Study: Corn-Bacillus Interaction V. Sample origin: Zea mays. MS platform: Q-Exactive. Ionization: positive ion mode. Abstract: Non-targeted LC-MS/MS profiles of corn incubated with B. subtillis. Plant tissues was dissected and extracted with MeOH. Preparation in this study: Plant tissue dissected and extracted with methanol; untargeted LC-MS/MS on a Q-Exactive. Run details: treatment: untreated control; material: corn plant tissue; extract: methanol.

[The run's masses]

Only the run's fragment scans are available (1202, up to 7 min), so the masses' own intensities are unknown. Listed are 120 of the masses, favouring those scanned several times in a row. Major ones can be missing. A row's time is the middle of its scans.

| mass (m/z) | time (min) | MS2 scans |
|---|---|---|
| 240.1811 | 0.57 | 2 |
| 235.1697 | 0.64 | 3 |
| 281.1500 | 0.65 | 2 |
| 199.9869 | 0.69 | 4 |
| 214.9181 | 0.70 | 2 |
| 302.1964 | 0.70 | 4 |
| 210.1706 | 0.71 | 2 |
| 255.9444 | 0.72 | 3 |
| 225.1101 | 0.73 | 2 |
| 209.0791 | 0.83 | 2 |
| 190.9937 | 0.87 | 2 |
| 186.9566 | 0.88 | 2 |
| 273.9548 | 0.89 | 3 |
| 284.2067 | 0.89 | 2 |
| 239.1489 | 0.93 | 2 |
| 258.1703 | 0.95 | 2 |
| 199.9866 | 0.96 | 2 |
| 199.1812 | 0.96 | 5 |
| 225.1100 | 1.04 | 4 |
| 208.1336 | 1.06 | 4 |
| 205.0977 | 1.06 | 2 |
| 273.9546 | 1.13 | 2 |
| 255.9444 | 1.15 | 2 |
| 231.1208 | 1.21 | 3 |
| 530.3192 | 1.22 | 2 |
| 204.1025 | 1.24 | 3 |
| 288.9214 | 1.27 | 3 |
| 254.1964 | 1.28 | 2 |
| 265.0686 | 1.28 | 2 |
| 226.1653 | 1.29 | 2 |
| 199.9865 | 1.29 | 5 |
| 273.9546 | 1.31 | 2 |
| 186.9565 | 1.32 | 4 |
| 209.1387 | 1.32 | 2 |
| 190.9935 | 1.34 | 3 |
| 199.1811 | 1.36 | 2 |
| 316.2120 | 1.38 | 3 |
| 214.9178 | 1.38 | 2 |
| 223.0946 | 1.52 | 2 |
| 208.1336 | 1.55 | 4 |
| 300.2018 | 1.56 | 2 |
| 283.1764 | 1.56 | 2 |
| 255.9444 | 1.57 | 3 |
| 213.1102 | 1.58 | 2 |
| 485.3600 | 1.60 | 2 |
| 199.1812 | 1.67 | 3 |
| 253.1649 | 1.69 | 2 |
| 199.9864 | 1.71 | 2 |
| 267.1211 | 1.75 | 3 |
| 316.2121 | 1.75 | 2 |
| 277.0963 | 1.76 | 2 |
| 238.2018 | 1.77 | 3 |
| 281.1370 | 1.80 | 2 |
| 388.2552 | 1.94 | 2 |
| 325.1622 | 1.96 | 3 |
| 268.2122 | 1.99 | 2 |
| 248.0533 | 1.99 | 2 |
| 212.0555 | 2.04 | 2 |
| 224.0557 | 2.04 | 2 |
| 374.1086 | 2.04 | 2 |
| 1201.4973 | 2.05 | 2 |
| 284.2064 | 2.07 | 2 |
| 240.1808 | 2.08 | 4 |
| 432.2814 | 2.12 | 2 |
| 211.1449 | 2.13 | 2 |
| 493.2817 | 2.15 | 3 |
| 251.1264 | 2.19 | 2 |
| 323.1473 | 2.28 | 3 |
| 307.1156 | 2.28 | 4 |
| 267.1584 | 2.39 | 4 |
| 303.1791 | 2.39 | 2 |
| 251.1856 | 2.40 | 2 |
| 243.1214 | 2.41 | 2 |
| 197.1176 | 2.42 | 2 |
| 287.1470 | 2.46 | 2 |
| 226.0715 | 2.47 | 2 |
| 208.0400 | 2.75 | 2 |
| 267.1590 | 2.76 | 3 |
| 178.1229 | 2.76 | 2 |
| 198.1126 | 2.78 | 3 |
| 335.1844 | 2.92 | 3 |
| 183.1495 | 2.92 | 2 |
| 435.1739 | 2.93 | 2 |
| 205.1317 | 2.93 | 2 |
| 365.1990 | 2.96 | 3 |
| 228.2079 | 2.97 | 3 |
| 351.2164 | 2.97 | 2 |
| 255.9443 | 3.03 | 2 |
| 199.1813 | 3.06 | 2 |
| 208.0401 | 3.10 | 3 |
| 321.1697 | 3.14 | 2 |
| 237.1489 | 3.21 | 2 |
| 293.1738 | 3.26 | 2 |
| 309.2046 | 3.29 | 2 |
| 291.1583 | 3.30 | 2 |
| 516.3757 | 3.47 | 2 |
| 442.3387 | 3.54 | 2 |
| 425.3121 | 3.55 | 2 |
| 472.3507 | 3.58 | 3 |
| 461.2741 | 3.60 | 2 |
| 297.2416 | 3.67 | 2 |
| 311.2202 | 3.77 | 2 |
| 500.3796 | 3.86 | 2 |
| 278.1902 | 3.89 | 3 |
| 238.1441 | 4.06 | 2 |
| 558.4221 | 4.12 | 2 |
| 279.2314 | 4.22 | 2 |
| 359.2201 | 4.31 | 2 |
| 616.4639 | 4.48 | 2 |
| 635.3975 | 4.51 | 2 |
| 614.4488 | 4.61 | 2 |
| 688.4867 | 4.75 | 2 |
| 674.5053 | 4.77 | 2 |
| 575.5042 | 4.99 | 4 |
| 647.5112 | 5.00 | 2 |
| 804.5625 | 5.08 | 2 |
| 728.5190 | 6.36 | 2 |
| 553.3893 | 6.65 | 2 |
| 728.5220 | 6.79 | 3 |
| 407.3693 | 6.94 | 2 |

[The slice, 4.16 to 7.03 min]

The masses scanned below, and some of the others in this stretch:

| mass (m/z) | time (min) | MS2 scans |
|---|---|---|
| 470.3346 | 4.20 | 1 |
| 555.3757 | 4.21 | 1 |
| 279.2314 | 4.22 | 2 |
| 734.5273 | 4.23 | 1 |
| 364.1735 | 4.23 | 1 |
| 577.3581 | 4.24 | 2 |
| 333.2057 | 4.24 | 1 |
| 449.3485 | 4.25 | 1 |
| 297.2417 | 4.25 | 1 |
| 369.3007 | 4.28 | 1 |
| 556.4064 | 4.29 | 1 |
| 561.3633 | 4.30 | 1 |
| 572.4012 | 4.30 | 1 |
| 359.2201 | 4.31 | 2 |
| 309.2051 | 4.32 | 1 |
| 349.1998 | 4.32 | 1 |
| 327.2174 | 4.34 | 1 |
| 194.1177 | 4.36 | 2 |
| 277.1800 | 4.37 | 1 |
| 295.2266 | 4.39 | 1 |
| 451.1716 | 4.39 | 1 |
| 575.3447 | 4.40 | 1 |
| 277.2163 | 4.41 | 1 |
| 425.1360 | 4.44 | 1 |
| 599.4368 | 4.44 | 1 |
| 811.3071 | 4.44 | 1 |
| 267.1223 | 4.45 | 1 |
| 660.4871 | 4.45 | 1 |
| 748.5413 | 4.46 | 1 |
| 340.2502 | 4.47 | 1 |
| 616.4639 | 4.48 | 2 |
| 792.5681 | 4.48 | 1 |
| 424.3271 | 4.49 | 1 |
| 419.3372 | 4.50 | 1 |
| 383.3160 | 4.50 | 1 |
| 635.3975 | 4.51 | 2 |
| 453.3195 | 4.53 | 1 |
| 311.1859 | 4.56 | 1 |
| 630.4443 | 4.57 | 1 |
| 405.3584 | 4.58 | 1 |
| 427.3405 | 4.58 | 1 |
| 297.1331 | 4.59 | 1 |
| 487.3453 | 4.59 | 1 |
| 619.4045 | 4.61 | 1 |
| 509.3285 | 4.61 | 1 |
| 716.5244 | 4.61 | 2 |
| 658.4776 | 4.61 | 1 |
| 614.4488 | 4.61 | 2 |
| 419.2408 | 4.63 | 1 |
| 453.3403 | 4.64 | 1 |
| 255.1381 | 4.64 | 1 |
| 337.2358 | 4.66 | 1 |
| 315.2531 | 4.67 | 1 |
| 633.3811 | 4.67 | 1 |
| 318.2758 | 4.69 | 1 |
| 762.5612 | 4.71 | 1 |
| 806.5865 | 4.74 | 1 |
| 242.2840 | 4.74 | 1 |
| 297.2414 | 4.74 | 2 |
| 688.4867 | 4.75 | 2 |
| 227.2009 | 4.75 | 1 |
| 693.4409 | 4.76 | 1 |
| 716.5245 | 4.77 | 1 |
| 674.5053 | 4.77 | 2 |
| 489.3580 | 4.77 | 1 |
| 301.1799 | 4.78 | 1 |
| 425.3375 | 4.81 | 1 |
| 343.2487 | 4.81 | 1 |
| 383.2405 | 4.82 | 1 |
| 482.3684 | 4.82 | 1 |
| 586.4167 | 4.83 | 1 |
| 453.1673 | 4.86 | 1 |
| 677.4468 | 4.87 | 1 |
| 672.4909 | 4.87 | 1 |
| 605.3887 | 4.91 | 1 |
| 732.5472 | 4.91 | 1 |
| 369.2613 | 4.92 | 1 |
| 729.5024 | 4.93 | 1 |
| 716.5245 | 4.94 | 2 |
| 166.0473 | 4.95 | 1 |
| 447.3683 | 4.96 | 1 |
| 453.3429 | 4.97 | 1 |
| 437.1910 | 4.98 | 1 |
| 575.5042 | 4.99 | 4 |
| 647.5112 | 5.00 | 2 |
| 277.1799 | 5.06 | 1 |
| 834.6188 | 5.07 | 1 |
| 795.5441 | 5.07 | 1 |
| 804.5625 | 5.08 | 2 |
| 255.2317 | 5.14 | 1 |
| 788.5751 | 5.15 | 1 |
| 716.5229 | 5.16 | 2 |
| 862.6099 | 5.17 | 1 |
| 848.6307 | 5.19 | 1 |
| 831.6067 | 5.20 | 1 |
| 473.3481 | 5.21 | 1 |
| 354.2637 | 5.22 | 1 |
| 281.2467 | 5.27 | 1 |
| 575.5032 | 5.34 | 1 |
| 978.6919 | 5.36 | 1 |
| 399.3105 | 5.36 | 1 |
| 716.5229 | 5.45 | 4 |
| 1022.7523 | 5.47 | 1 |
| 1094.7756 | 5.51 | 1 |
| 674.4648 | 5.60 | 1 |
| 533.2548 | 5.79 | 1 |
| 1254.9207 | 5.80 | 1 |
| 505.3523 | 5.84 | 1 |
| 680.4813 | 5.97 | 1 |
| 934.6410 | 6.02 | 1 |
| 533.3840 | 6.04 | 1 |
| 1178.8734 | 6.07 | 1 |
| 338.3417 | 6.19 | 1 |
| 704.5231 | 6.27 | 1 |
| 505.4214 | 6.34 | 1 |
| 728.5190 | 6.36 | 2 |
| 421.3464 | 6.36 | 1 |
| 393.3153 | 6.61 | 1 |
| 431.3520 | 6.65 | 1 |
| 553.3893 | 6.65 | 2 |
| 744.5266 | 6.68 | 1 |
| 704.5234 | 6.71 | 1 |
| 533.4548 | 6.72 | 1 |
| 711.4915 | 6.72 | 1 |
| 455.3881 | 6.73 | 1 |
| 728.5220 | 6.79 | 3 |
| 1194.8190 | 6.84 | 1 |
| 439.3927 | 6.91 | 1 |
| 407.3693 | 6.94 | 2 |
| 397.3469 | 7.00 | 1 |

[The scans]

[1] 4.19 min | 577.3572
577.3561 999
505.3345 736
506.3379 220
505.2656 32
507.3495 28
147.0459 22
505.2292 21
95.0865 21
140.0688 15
Ion formula probably C27H54NaO11+. A better scan would help confirm this.
Candidates for C27H54O11 [M+Na]+, with the chance of each:
- CCCCCCCCOCCOCCOCCOCCOCCOCCOCCOCCOCCC(=O)O 0.32
- none of these 0.68

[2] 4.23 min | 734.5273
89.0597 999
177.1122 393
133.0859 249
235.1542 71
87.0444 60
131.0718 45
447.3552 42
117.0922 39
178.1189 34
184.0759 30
Ion C35H76NO14+, likely [M+NH4]+ of C35H72O14; structure open.
Peaks:
- 235.1542 = C11H23O5+
- 177.1122 = C8H17O4+
- 133.0859 = C6H13O3+
- 89.0597 = C4H9O2+
- 87.0444 = C4H7O2+
Candidates for C35H72O14 [M+NH4]+, with the chance of each:
- CC(CO)OCC(C)OCC(C)OCC(C)OCC(C)OCC(C)OCC(C)OCC(C)OCC(C)OCCOCCOCCOCCO (in silico) 0.14
- CCCCCCCCCOCCOCCOCCOCCOCCOCCOCCOCCOCCOCCOCCOCCOCCO 0.05
- none of these 0.81

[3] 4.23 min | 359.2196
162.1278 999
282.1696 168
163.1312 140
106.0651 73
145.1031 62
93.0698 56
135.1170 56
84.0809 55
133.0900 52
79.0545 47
Ion formula probably C20H32NaO4+. This ion alone may not settle the call. Some main peaks are unassigned, so the spectrum may be mixed.

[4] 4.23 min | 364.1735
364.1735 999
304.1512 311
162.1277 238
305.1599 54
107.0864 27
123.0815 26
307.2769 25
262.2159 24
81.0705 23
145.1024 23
Ion formula probably C17H27NNaO6+.
Peaks:
- 364.1735 = C17H27NNaO6+ precursor
- 305.1599 = C15H24NNaO4+•
- 304.1512 = C15H23NNaO4+
- 162.1277 = C11H16N+
- 107.0864 = C8H11+
- 81.0705 = C6H9+

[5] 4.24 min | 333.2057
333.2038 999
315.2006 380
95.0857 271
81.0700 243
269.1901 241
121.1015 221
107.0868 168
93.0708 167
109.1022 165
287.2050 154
Ion formula C20H29O4+; adduct and structure open.

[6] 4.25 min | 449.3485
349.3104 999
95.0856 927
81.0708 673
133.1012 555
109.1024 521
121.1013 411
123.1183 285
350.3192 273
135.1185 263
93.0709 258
Small ions: 133.1012 C10H13+, 121.1013 C9H13+, 95.0856 C7H11+, 93.0709 C7H9+, 81.0708 C6H9+. Ranked ion formulas (unconfirmed): C24H49O7+ 0.32. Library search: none.

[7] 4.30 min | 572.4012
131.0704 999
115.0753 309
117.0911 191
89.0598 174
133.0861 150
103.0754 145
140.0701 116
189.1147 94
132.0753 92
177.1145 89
Ion C27H58NO11+, likely [M+NH4]+ of C27H54O11; structure open. A better scan would help confirm this.
Peaks:
- 133.0861 = C6H13O3+
- 131.0704 = C6H11O3+
- 117.0911 = C6H13O2+
- 115.0753 = C6H11O2+
- 103.0754 = C5H11O2+
- 89.0598 = C4H9O2+

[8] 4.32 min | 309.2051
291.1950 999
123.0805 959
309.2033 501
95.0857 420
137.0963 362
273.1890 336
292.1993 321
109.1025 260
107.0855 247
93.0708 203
Neutral losses: H2O to 291.1950. Ranked ion formulas (unconfirmed): C18H29O4+ 0.89. If C18H29O4+: assigned product ions: 291.1950 C18H27O3+, 137.0963 C9H13O+, 123.0805 C8H11O+, 107.0855 C8H11+, 95.0857 C7H11+, 93.0708 C7H9+. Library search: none.

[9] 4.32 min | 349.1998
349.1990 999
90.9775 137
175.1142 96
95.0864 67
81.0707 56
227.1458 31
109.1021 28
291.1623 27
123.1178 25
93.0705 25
Ion formula C20H29O5+; adduct and structure open. A better scan would help confirm this.

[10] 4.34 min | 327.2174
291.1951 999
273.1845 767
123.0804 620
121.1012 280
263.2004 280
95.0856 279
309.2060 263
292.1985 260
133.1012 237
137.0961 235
Ion C18H31O5+, likely [M+H]+ of C18H30O5; structure open.
Peaks:
- 309.2060 = C18H29O4+
- 291.1951 = C18H27O3+
- 273.1845 = C18H25O2+
- 263.2004 = C17H27O2+
- 137.0961 = C9H13O+
- 133.1012 = C10H13+
- 123.0804 = C8H11O+
- 121.1012 = C9H13+
- 95.0856 = C7H11+

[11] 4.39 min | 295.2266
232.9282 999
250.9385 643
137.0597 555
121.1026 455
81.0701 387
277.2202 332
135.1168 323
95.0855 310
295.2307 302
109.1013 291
Ion formula probably C18H31O3+.
Peaks:
- 137.0597 = C8H9O2+
- 135.1168 = C10H15+
- 109.1013 = C8H13+
- 95.0855 = C7H11+
- 81.0701 = C6H9+

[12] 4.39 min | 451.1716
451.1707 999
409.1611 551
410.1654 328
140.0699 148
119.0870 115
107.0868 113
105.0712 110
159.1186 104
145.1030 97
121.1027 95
Ion formula probably C24H28NaO7+. A better scan would help confirm this.

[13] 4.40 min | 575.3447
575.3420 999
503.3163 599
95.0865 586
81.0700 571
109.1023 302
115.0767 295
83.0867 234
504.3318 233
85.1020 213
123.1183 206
Ion formula probably C26H55O11S+. The call may need more than this one scan.

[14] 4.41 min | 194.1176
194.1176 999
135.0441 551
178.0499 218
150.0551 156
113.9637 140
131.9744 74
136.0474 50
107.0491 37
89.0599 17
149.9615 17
Ion C11H16NO2+, likely [M+H]+ of C11H15NO2; structure open.
Peaks:
- 194.1176 = C11H16NO2+ precursor
- 150.0551 = C8H8NO2+
- 135.0441 = C8H7O2+
- 107.0491 = C7H7O+

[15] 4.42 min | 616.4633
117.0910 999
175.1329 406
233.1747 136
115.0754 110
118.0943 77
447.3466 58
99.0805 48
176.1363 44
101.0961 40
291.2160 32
[M+NH4]+ of C30H62O11: PPG (10), CC(O)COC(C)COC(C)COC(C)COC(C)COC(C)COC(C)COC(C)COC(C)COC(C)CO, or an isomer much like it.
Peaks:
- 233.1747 = C12H25O4+
- 175.1329 = C9H19O3+
- 117.0910 = C6H13O2+
- 115.0754 = C6H11O2+
- 99.0805 = C6H11O+
Candidates for C30H62O11 [M+NH4]+, with the chance of each:
- PPG (10), CC(O)COC(C)COC(C)COC(C)COC(C)COC(C)COC(C)COC(C)COC(C)COC(C)CO 0.48
- CC(O)COC(C)COC(C)COC(C)COC(C)COCC(C)OCC(C)OCC(C)OCC(C)OCC(C)O 0.10
- none of these 0.42

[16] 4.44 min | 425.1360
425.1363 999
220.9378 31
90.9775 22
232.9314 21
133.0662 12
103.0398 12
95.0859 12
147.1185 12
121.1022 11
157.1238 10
Small ions: 103.0398 C4H7O3+, 95.0859 C7H11+. No confident formula. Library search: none.

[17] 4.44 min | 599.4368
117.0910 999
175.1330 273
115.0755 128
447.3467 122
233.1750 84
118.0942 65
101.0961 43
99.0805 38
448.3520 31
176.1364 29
Comes out with scan 15, and together they fit one molecule, C30H62O11, as [M+NH4]+ there and [M+H]+ here. [M+H]+ of C30H62O11; best candidate, uncertain: PPG (10), CC(O)COC(C)COC(C)COC(C)COC(C)COC(C)COC(C)COC(C)COC(C)COC(C)CO. Class: Organooxygen compounds.
Peaks:
- 233.1750 = C12H25O4+
- 175.1330 = C9H19O3+
- 117.0910 = C6H13O2+
- 115.0755 = C6H11O2+
- 101.0961 = C6H13O+
Candidates for C30H62O11 [M+H]+, with the chance of each:
- PPG (10), CC(O)COC(C)COC(C)COC(C)COC(C)COC(C)COC(C)COC(C)COC(C)COC(C)CO 0.51
- CC(O)COC(C)COC(C)COC(C)COC(C)COCC(C)OCC(C)OCC(C)OCC(C)OCC(C)O 0.09
- none of these 0.40

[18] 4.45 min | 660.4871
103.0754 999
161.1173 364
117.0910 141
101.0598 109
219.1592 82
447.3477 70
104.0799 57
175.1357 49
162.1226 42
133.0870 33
Ion C32H70NO12+, likely [M+NH4]+ of C32H66O12; structure open.
Peaks:
- 219.1592 = C11H23O4+
- 161.1173 = C8H17O3+
- 117.0910 = C6H13O2+
- 103.0754 = C5H11O2+
- 101.0598 = C5H9O2+
Candidates for C32H66O12 [M+NH4]+, with the chance of each:
- CC(O)COC(C)COC(C)COC(C)COC(C)COC(C)COC(C)COC(C)COC(C)COC(C)COCCO (in silico) 0.08
- CC(CO)OCC(C)OCC(C)OCC(C)OCC(C)OCC(C)OCC(C)OCC(C)OCC(C)OCC(C)OCCO (in silico) 0.04
- CCOCC(O)COC(C)COC(C)COC(C)COC(C)COC(C)COC(C)COC(C)COC(C)COC(C)CO 0.04
- COCCOCCOC(C)COC(C)COC(C)COC(C)COC(C)COC(C)COC(C)COC(C)COCCOC (in silico) 0.03
- none of these 0.81

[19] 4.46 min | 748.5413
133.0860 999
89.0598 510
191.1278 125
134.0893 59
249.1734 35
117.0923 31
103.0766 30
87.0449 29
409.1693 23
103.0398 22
Ion formula probably C36H78NO14+.
Peaks:
- 191.1278 = C9H19O4+
- 133.0860 = C6H13O3+
- 89.0598 = C4H9O2+

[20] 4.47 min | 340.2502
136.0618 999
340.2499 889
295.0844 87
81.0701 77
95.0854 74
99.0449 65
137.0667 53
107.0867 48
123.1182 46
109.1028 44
Small ions: 99.0449 C5H7O2+, 95.0854 C7H11+, 81.0701 C6H9+. No confident formula. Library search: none.

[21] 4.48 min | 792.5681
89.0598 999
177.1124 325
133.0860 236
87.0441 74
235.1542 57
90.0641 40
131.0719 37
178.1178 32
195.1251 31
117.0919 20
Small ions: 89.0598 C4H9O2+, 87.0441 C4H7O2+. Often a marker: 89.0598 (polyethylene glycol unit); isomers are possible. No confident formula. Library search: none.

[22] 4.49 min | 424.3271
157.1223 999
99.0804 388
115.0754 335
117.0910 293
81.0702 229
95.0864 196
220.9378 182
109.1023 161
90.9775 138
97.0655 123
Ion C21H46NO7+, likely [M+NH4]+ of C21H42O7; structure open. Class: Organooxygen compounds.
Peaks:
- 157.1223 = C9H17O2+
- 117.0910 = C6H13O2+
- 115.0754 = C6H11O2+
- 99.0804 = C6H11O+
- 97.0655 = C6H9O+
- 95.0864 = C7H11+
- 81.0702 = C6H9+
Candidates for C21H42O7 [M+NH4]+, with the chance of each:
- C=CCOCC(C)OCC(C)OCC(C)OCC(C)OCC(C)OCC(C)O 0.41
- none of these 0.59

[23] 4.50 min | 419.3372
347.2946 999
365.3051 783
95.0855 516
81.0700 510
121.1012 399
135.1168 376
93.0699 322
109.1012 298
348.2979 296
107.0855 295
Neutral losses: 3 H2O to 365.3051. Ranked ion formulas (unconfirmed): C23H47O6+ 0.67. If right, neutral C23H46O6, [M+H]+. If C23H47O6+: assigned product ions: 365.3051 C23H41O3+, 347.2946 C23H39O2+, 135.1168 C10H15+, 121.1012 C9H13+, 109.1012 C8H13+, 107.0855 C8H11+, 95.0855 C7H11+, 93.0699 C7H9+, 81.0700 C6H9+. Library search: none.

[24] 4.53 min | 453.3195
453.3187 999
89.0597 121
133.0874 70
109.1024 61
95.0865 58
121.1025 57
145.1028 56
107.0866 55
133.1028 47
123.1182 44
Small ions: 95.0865 C7H11+, 89.0597 C4H9O2+. Often a marker: 89.0597 (polyethylene glycol unit); isomers are possible. No confident formula. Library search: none.

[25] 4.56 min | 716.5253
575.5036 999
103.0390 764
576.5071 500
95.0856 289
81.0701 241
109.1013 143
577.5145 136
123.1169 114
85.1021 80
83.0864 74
[M+H]+ of PE 34:2, C39H74NO8P (rule-based lipid annotation).
Peaks:
- 575.5036 = C37H67O4+
- 123.1169 = C9H15+
- 109.1013 = C8H13+
- 103.0390 = C4H7O3+
- 95.0856 = C7H11+
- 85.1021 = C6H13+
- 83.0864 = C6H11+
- 81.0701 = C6H9+

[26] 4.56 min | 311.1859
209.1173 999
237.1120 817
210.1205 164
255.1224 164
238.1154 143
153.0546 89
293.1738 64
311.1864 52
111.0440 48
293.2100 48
Ion C17H27O5+, likely [M+H]+ of C17H26O5; structure open.
Peaks:
- 311.1864 = C17H27O5+ precursor
- 293.1738 = C17H25O4+
- 255.1224 = C13H19O5+
- 237.1120 = C13H17O4+
- 209.1173 = C12H17O3+
- 153.0546 = C8H9O3+
- 111.0440 = C6H7O2+

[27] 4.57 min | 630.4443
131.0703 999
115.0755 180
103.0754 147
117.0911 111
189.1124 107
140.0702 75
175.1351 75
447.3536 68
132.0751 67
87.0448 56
Ion C30H64NO12+, likely [M+NH4]+ of C30H60O12; structure open. A better scan would help confirm this.
Peaks:
- 189.1124 = C9H17O4+
- 131.0703 = C6H11O3+
- 117.0911 = C6H13O2+
- 115.0755 = C6H11O2+
- 103.0754 = C5H11O2+
- 87.0448 = C4H7O2+
Candidates for C30H60O12 [M+NH4]+, with the chance of each:
- CC(O)COC(C)COC(C)COC(C)COC(C)COC(C)COC(C)COC(C)COC(C)COC(C)C(=O)O (in silico) 0.08
- CC(O)COC(C)COC(C)COC(C)COC(C)COC(C)COC(C)COC(C)COC(C)COCCC(=O)O 0.05
- none of these 0.87

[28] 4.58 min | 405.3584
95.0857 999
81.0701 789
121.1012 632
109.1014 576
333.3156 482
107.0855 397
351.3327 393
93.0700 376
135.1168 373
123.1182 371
Small ions: 135.1168 C10H15+, 121.1012 C9H13+, 109.1014 C8H13+, 107.0855 C8H11+, 95.0857 C7H11+, 93.0700 C7H9+, 81.0701 C6H9+. Ranked ion formulas (unconfirmed): C23H49O5+ 0.32. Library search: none.

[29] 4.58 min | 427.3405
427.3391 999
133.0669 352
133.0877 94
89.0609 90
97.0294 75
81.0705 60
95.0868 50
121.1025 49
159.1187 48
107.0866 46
Small ions: 97.0294 C5H5O2+, 81.0705 C6H9+. No confident formula. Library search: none.

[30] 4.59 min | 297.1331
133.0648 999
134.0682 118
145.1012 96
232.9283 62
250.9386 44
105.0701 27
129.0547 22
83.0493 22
Ion C15H21O6+, likely [M+H]+ of C15H20O6; structure open.
Peaks:
- 145.1012 = C11H13+
- 133.0648 = C9H9O+

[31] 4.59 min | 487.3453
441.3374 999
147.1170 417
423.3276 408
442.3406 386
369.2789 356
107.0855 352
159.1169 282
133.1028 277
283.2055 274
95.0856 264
Level 3: related to the [M+H]+ ion of a known compound, CC1CCC2(C(=O)O)CCC3(C)C(=CCC4C5(C)C(O)C(O)C(O)C(C)(C)C5CCC43C)C2C1(C)O, with -H2O (-18.0106 Da). (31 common, 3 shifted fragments) That gives C30H47O5+. The link is tentative.
Peaks:
- 441.3374 = C29H45O3+
- 423.3276 = C29H43O2+
- 369.2789 = C25H37O2+
- 159.1169 = C12H15+
- 147.1170 = C11H15+
- 107.0855 = C8H11+
- 95.0856 = C7H11+

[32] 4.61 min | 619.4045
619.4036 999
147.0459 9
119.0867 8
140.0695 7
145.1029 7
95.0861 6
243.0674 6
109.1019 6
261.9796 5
Ion formula C30H60NaO11+; adduct and structure open. This ion alone may not settle the call.

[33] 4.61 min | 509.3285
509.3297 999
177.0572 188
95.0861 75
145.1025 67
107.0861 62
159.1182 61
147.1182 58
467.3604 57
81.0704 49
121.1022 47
Ion formula probably C32H45O5+. A better scan would help confirm this.

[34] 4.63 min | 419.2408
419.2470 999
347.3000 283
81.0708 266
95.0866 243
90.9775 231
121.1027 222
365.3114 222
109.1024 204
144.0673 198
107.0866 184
Small ions: 81.0708 C6H9+. No confident formula. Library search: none.

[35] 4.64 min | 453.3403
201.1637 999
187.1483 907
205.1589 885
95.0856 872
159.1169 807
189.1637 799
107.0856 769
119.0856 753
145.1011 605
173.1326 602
Ion formula C30H45O3+; adduct and structure open. Class: Prenol lipids.
Peaks:
- 205.1589 = C14H21O+
- 201.1637 = C15H21+
- 189.1637 = C14H21+
- 187.1483 = C14H19+
- 173.1326 = C13H17+
- 159.1169 = C12H15+
- 145.1011 = C11H13+
- 119.0856 = C9H11+
- 107.0856 = C8H11+
- 95.0856 = C7H11+

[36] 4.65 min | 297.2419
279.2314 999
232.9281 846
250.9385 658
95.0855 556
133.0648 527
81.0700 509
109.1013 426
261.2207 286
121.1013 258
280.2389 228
Ion formula C18H33O3+; adduct and structure open.
Peaks:
- 279.2314 = C18H31O2+
- 261.2207 = C18H29O+
- 133.0648 = C9H9O+
- 121.1013 = C9H13+
- 109.1013 = C8H13+
- 95.0855 = C7H11+
- 81.0700 = C6H9+

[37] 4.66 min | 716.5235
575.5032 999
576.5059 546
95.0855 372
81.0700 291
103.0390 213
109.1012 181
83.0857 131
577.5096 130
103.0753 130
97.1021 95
PE 34:2, C39H74NO8P, [M+H]+; phosphatidylethanolamine by its class-specific fragments.
Peaks:
- 575.5032 = C37H67O4+
- 109.1012 = C8H13+
- 103.0753 = C5H11O2+
- 103.0390 = C4H7O3+
- 97.1021 = C7H13+
- 95.0855 = C7H11+
- 83.0857 = C6H11+
- 81.0700 = C6H9+

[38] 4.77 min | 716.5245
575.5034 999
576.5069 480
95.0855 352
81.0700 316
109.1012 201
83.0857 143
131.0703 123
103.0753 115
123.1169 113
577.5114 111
Level 3: PE 34:2 | C39H74NO8P | [M+H]+. Only the total of carbons and double bonds is known.
Peaks:
- 575.5034 = C37H67O4+
- 131.0703 = C6H11O3+
- 123.1169 = C9H15+
- 109.1012 = C8H13+
- 103.0753 = C5H11O2+
- 95.0855 = C7H11+
- 83.0857 = C6H11+
- 81.0700 = C6H9+

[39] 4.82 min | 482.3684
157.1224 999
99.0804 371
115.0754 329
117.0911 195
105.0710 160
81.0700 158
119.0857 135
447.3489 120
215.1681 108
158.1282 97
Ion C24H52NO8+, likely [M+NH4]+ of C24H48O8; structure open.
Peaks:
- 215.1681 = C15H21N+•
- 157.1224 = C9H17O2+
- 119.0857 = C9H11+
- 117.0911 = C6H13O2+
- 115.0754 = C6H11O2+
- 99.0804 = C6H11O+
- 81.0700 = C6H9+

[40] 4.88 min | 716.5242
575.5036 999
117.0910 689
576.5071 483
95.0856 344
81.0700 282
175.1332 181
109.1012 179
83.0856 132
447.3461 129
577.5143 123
Fragments are those of a phosphatidylethanolamine. Mass fits PE 34:2, C39H74NO8P, as [M+H]+.
Peaks:
- 575.5036 = C37H67O4+
- 447.3461 = C28H47O4+
- 175.1332 = C9H19O3+
- 117.0910 = C6H13O2+
- 109.1012 = C8H13+
- 95.0856 = C7H11+
- 83.0856 = C6H11+
- 81.0700 = C6H9+

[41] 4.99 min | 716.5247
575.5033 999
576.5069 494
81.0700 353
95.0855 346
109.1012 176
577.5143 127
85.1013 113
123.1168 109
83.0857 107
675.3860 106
Fragments are those of a phosphatidylethanolamine. Mass fits PE 34:2, C39H74NO8P, as [M+H]+.
Peaks:
- 575.5033 = C37H67O4+
- 123.1168 = C9H15+
- 109.1012 = C8H13+
- 95.0855 = C7H11+
- 85.1013 = C6H13+
- 83.0857 = C6H11+
- 81.0700 = C6H9+

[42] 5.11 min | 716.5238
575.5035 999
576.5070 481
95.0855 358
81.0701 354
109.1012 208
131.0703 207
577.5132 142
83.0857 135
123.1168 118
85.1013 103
PE 34:2, C39H74NO8P, [M+H]+; phosphatidylethanolamine by its class-specific fragments.
Peaks:
- 575.5035 = C37H67O4+
- 131.0703 = C6H11O3+
- 123.1168 = C9H15+
- 109.1012 = C8H13+
- 95.0855 = C7H11+
- 85.1013 = C6H13+
- 83.0857 = C6H11+
- 81.0701 = C6H9+

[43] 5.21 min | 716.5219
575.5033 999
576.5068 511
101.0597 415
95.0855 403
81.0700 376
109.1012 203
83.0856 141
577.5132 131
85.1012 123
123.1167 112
Fragments are those of a phosphatidylethanolamine. Mass fits PE 34:2, C39H74NO8P, as [M+H]+. Sum composition; the individual chains are not resolved.
Peaks:
- 575.5033 = C37H67O4+
- 123.1167 = C9H15+
- 109.1012 = C8H13+
- 101.0597 = C5H9O2+
- 95.0855 = C7H11+
- 85.1012 = C6H13+
- 83.0856 = C6H11+
- 81.0700 = C6H9+

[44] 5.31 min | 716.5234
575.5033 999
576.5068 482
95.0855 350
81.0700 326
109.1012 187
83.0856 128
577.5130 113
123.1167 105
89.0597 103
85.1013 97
phosphatidylethanolamine; PE 34:2; C39H74NO8P; [M+H]+.
Peaks:
- 575.5033 = C37H67O4+
- 123.1167 = C9H15+
- 109.1012 = C8H13+
- 95.0855 = C7H11+
- 85.1013 = C6H13+
- 83.0856 = C6H11+
- 81.0700 = C6H9+

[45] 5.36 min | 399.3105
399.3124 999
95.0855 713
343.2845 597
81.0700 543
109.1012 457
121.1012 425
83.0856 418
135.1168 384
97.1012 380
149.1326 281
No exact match. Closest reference: MG 18:1 ([M+H]+ 357.2999), shifted by +42.0106 (+C2H2O). (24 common, 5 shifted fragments) That gives C23H42O5 ([M+H]+). The link is tentative.
Peaks:
- 399.3124 = C23H43O5+ precursor
- 149.1326 = C11H17+
- 135.1168 = C10H15+
- 121.1012 = C9H13+
- 109.1012 = C8H13+
- 97.1012 = C7H13+
- 95.0855 = C7H11+
- 83.0856 = C6H11+
- 81.0700 = C6H9+

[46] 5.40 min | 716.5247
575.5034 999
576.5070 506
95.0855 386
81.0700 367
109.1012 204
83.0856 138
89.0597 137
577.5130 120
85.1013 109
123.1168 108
PE 34:2, C39H74NO8P, [M+H]+; phosphatidylethanolamine by its class-specific fragments. Sum composition; the individual chains are not resolved.
Peaks:
- 575.5034 = C37H67O4+
- 123.1168 = C9H15+
- 109.1012 = C8H13+
- 95.0855 = C7H11+
- 85.1013 = C6H13+
- 83.0856 = C6H11+
- 81.0700 = C6H9+

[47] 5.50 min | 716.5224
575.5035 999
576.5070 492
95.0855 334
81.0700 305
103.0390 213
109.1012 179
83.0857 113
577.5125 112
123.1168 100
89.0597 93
Fragments are those of a phosphatidylethanolamine. Mass fits PE 34:2, C39H74NO8P, as [M+H]+.
Peaks:
- 575.5035 = C37H67O4+
- 123.1168 = C9H15+
- 109.1012 = C8H13+
- 103.0390 = C4H7O3+
- 95.0855 = C7H11+
- 83.0857 = C6H11+
- 81.0700 = C6H9+

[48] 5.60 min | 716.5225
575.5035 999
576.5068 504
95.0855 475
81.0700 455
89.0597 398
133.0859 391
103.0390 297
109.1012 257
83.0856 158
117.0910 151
PE 34:2, C39H74NO8P, [M+H]+; phosphatidylethanolamine by its class-specific fragments.
Peaks:
- 575.5035 = C37H67O4+
- 117.0910 = C6H13O2+
- 109.1012 = C8H13+
- 103.0390 = C4H7O3+
- 95.0855 = C7H11+
- 83.0856 = C6H11+
- 81.0700 = C6H9+

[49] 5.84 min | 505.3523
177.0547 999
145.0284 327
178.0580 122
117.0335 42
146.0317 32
Ion formula C30H49O6+; adduct and structure open. Class: Cinnamic acids and derivatives.
Peaks:
- 177.0547 = C10H9O3+
- 145.0284 = C9H5O2+
- 117.0335 = C8H5O+

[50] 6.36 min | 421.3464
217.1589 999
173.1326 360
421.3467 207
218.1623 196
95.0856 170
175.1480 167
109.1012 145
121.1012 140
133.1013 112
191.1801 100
Ion formula C30H45O+; adduct and structure open.
Peaks:
- 421.3467 = C30H45O+ precursor
- 217.1589 = C15H21O+
- 191.1801 = C14H23+
- 175.1480 = C13H19+
- 173.1326 = C13H17+
- 133.1013 = C10H13+
- 121.1012 = C9H13+
- 109.1012 = C8H13+
- 95.0856 = C7H11+

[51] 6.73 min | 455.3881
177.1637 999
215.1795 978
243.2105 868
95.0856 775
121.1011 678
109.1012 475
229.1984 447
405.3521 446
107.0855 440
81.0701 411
Ion formula C31H51O2+; adduct and structure open.
Peaks:
- 405.3521 = C30H45+
- 243.2105 = C18H27+
- 215.1795 = C16H23+
- 177.1637 = C13H21+
- 121.1011 = C9H13+
- 109.1012 = C8H13+
- 107.0855 = C8H11+
- 95.0856 = C7H11+
- 81.0701 = C6H9+

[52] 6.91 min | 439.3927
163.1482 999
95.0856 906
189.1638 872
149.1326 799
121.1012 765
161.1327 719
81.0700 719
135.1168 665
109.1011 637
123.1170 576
Ion formula probably C31H51O+.
Peaks:
- 189.1638 = C14H21+
- 163.1482 = C12H19+
- 161.1327 = C12H17+
- 149.1326 = C11H17+
- 135.1168 = C10H15+
- 123.1170 = C9H15+
- 121.1012 = C9H13+
- 109.1011 = C8H13+
- 95.0856 = C7H11+
- 81.0700 = C6H9+

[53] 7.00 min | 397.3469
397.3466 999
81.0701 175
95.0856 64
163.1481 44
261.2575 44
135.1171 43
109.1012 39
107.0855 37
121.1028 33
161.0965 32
Ion C28H45O+, likely [M+H]+ of C28H44O; structure open. Class: Steroids and steroid derivatives.
Peaks:
- 397.3466 = C28H45O+ precursor
- 261.2575 = C19H33+
- 163.1481 = C12H19+
- 161.0965 = C11H13O+
- 135.1171 = C10H15+
- 109.1012 = C8H13+
- 107.0855 = C8H11+
- 95.0856 = C7H11+
- 81.0701 = C6H9+
Candidates for C28H44O [M+H]+, with the chance of each:
- campesta-3,5-dien-7-one, CC(C)C(C)CCC(C)C1CCC2C3C(=O)C=C4C=CCCC4(C)C3CCC12C 0.10
- none of these 0.90

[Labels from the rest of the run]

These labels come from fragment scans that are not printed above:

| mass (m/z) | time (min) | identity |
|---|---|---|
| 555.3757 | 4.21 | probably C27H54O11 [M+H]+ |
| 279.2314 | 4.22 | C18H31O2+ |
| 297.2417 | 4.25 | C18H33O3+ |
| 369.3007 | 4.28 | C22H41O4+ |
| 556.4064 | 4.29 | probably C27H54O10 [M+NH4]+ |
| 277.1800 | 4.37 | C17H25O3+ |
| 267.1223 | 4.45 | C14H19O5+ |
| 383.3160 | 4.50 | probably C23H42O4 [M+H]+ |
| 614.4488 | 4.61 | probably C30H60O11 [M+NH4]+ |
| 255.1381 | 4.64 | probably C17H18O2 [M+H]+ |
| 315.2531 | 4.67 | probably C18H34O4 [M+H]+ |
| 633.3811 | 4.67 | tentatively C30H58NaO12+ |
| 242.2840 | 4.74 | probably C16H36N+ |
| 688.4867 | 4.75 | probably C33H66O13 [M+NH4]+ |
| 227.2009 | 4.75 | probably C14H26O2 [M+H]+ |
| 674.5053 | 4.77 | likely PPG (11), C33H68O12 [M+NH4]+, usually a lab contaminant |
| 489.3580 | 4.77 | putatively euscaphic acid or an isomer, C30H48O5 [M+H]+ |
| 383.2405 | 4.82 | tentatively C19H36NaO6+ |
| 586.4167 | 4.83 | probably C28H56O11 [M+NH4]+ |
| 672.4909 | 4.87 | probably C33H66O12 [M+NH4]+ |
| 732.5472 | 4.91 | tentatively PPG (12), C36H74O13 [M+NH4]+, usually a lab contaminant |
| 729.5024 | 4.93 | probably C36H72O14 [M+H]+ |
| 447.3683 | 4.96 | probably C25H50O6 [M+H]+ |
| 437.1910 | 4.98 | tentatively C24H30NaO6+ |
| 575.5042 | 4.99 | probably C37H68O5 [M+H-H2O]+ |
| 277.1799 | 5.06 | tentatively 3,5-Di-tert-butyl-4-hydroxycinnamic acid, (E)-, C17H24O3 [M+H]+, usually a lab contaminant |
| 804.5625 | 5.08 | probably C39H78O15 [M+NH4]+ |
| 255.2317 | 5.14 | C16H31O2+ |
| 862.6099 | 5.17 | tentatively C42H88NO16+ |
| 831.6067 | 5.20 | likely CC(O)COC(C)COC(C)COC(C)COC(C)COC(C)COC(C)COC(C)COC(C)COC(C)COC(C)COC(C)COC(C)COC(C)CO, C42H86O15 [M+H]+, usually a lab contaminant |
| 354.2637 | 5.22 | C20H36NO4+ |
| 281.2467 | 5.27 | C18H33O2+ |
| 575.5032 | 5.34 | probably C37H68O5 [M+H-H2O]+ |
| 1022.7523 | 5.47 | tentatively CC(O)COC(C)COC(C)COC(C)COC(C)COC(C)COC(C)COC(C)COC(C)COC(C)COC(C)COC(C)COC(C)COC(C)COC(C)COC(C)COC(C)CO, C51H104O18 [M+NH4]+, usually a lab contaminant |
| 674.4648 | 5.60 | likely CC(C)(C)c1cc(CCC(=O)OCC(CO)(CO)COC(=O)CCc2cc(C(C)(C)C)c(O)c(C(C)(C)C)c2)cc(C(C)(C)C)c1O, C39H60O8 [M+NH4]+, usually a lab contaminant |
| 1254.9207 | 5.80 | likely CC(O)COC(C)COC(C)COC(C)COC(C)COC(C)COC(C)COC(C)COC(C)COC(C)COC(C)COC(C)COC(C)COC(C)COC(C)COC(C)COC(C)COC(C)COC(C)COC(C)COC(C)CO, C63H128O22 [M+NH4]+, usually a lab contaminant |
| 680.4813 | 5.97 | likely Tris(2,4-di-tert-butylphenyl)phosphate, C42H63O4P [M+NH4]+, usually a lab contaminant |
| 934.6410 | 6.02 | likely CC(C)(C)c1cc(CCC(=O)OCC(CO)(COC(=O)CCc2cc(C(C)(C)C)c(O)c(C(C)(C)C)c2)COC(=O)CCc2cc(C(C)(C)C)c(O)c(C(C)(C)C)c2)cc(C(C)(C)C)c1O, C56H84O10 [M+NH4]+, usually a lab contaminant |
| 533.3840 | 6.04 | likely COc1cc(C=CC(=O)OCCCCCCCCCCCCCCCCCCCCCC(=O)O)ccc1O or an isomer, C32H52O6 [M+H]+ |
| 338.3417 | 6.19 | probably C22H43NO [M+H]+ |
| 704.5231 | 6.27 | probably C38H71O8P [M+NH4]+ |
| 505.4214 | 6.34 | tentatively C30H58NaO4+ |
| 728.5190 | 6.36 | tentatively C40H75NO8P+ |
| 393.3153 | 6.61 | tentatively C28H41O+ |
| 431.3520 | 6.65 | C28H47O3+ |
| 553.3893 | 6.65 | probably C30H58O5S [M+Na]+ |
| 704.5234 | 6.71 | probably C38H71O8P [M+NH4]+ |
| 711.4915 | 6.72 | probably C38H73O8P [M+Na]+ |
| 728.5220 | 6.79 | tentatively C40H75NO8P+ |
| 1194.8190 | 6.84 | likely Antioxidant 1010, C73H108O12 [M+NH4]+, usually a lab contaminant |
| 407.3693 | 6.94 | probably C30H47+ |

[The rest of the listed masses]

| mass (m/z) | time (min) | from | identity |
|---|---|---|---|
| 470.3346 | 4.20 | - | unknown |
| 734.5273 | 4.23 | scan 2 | probably C35H72O14 [M+NH4]+ |
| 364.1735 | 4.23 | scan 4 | tentatively C17H27NNaO6+ |
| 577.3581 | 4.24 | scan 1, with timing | probably [M+Na]+ of the molecule that gives 572.4012 (C27H54O11) |
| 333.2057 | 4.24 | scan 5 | probably C20H29O4+ |
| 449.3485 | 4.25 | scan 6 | unknown |
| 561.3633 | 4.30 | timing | probably [M+Na]+ of the molecule that gives 556.4064 (C27H54O10) |
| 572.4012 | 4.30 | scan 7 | probably C27H54O11 [M+NH4]+ |
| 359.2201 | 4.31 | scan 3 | tentatively C20H32NaO4+ (the spectrum may be mixed) |
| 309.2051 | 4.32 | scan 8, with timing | probably [M+H-H2O]+ of the molecule that gives 327.2174 (C18H30O5) |
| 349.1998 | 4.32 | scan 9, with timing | probably C20H29O5+, though it may just be [M+Na]+ of the molecule that gives 327.2174 (C18H30O5) |
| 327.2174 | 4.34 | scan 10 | probably C18H30O5 [M+H]+ |
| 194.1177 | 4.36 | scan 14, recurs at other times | probably C11H15NO2 [M+H]+ (perhaps background, or a peak's tail) |
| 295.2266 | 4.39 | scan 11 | tentatively C18H31O3+ |
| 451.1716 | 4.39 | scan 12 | tentatively C24H28NaO7+ |
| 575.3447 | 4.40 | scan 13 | tentatively C26H55O11S+ |
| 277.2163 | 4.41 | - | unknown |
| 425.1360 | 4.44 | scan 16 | unknown |
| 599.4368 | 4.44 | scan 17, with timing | probably [M+H]+ of the molecule that gives 616.4639 (PPG (10) or an isomer), usually a lab contaminant |
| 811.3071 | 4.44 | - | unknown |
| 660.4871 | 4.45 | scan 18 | probably C32H66O12 [M+NH4]+ |
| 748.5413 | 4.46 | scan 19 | tentatively C36H78NO14+ |
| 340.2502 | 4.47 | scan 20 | unknown |
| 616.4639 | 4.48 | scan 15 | PPG (10) or an isomer, C30H62O11 [M+NH4]+, usually a lab contaminant |
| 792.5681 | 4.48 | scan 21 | unknown |
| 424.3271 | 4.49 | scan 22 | probably C21H42O7 [M+NH4]+ |
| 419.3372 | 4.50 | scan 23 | unknown |
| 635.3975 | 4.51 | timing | probably [M+Na]+ of the molecule that gives 630.4443 (C30H60O12) |
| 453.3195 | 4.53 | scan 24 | unknown |
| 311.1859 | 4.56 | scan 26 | probably C17H26O5 [M+H]+ |
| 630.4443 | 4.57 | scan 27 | probably C30H60O12 [M+NH4]+ |
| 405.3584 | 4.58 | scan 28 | unknown |
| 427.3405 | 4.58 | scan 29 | unknown |
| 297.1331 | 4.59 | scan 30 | probably C15H20O6 [M+H]+ |
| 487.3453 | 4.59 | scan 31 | C30H47O5+ |
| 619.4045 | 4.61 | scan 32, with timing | probably [M+Na]+ of the molecule that gives 614.4488 (C30H60O11) |
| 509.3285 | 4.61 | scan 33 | tentatively C32H45O5+ |
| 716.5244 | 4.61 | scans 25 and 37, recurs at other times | PE 34:2, C39H74NO8P [M+H]+ (perhaps background, or a peak's tail) |
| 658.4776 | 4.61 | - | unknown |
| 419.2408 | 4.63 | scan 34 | unknown |
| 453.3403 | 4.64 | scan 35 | C30H45O3+ |
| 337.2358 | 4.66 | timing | probably [M+Na]+ of the molecule that gives 315.2531 (C18H34O4) |
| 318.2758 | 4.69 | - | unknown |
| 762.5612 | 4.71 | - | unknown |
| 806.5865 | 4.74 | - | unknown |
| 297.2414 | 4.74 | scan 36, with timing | probably [M+H-H2O]+ of the molecule that gives 315.2531 (C18H34O4) |
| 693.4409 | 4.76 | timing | probably [M+Na]+ of the molecule that gives 688.4867 (C33H66O13) |
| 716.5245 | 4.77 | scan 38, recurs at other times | PE 34:2, C39H74NO8P [M+H]+ (perhaps background, or a peak's tail) |
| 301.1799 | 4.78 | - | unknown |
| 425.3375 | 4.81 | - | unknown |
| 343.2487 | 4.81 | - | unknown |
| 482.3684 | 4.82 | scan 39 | probably C24H48O8 [M+NH4]+ |
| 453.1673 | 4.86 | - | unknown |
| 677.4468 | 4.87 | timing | probably [M+Na]+ of the molecule that gives 672.4909 (C33H66O12) |
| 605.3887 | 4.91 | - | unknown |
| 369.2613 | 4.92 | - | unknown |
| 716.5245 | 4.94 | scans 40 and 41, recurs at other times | PE 34:2, C39H74NO8P [M+H]+ (perhaps background, or a peak's tail) |
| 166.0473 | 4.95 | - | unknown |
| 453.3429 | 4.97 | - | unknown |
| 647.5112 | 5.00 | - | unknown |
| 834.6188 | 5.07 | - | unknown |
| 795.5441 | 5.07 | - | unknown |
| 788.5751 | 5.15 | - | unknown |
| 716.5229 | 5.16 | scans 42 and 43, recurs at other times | PE 34:2, C39H74NO8P [M+H]+ (perhaps background, or a peak's tail) |
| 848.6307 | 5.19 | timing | probably [M+NH4]+ of the molecule that gives 831.6067 (C42H86O15), usually a lab contaminant |
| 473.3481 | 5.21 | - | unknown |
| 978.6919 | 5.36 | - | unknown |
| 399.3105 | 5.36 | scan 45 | probably C23H42O5 [M+H]+ |
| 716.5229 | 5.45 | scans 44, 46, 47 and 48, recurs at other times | PE 34:2, C39H74NO8P [M+H]+ (perhaps background, or a peak's tail) |
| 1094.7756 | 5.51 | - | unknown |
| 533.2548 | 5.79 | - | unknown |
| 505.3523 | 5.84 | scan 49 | C30H49O6+ |
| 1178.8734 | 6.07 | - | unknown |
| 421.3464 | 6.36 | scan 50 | C30H45O+ |
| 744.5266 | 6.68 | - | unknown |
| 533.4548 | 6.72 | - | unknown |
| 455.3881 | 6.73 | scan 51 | C31H51O2+ |
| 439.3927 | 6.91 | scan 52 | tentatively C31H51O+ |
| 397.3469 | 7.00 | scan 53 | probably C28H44O [M+H]+ |

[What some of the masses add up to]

- At 4.29 min, 2 masses probably come from one molecule, C27H54O10: 556.4064 [M+NH4]+ and 561.3633 [M+Na]+.
- At 4.30 min, 2 masses probably come from one molecule, C27H54O11: 572.4012 [M+NH4]+ and 577.3581 [M+Na]+.
- At 4.34 min, 2 masses probably come from one molecule, C18H30O5: 327.2174 [M+H]+ and 309.2051 [M+H-H2O]+.
- At 4.48 min, 2 masses probably come from one molecule, PPG (10) or an isomer (C30H62O11), usually a lab contaminant: 616.4639 [M+NH4]+ and 599.4368 [M+H]+.
- At 4.57 min, 2 masses probably come from one molecule, C30H60O12: 630.4443 [M+NH4]+ and 635.3975 [M+Na]+.
- At 4.61 min, 2 masses probably come from one molecule, C30H60O11: 614.4488 [M+NH4]+ and 619.4045 [M+Na]+.
- At 4.67 min, 3 masses probably come from one molecule, C18H34O4: 315.2531 [M+H]+, 337.2358 [M+Na]+ and 297.2414 [M+H-H2O]+.
- At 4.75 min, 2 masses probably come from one molecule, C33H66O13: 688.4867 [M+NH4]+ and 693.4409 [M+Na]+.
- At 4.87 min, 2 masses probably come from one molecule, C33H66O12: 672.4909 [M+NH4]+ and 677.4468 [M+Na]+.
- At 5.20 min, 2 masses probably come from one molecule, likely CC(O)COC(C)COC(C)COC(C)COC(C)COC(C)COC(C)COC(C)COC(C)COC(C)COC(C)COC(C)COC(C)COC(C)CO (C42H86O15), usually a lab contaminant: 831.6067 [M+H]+ and 848.6307 [M+NH4]+.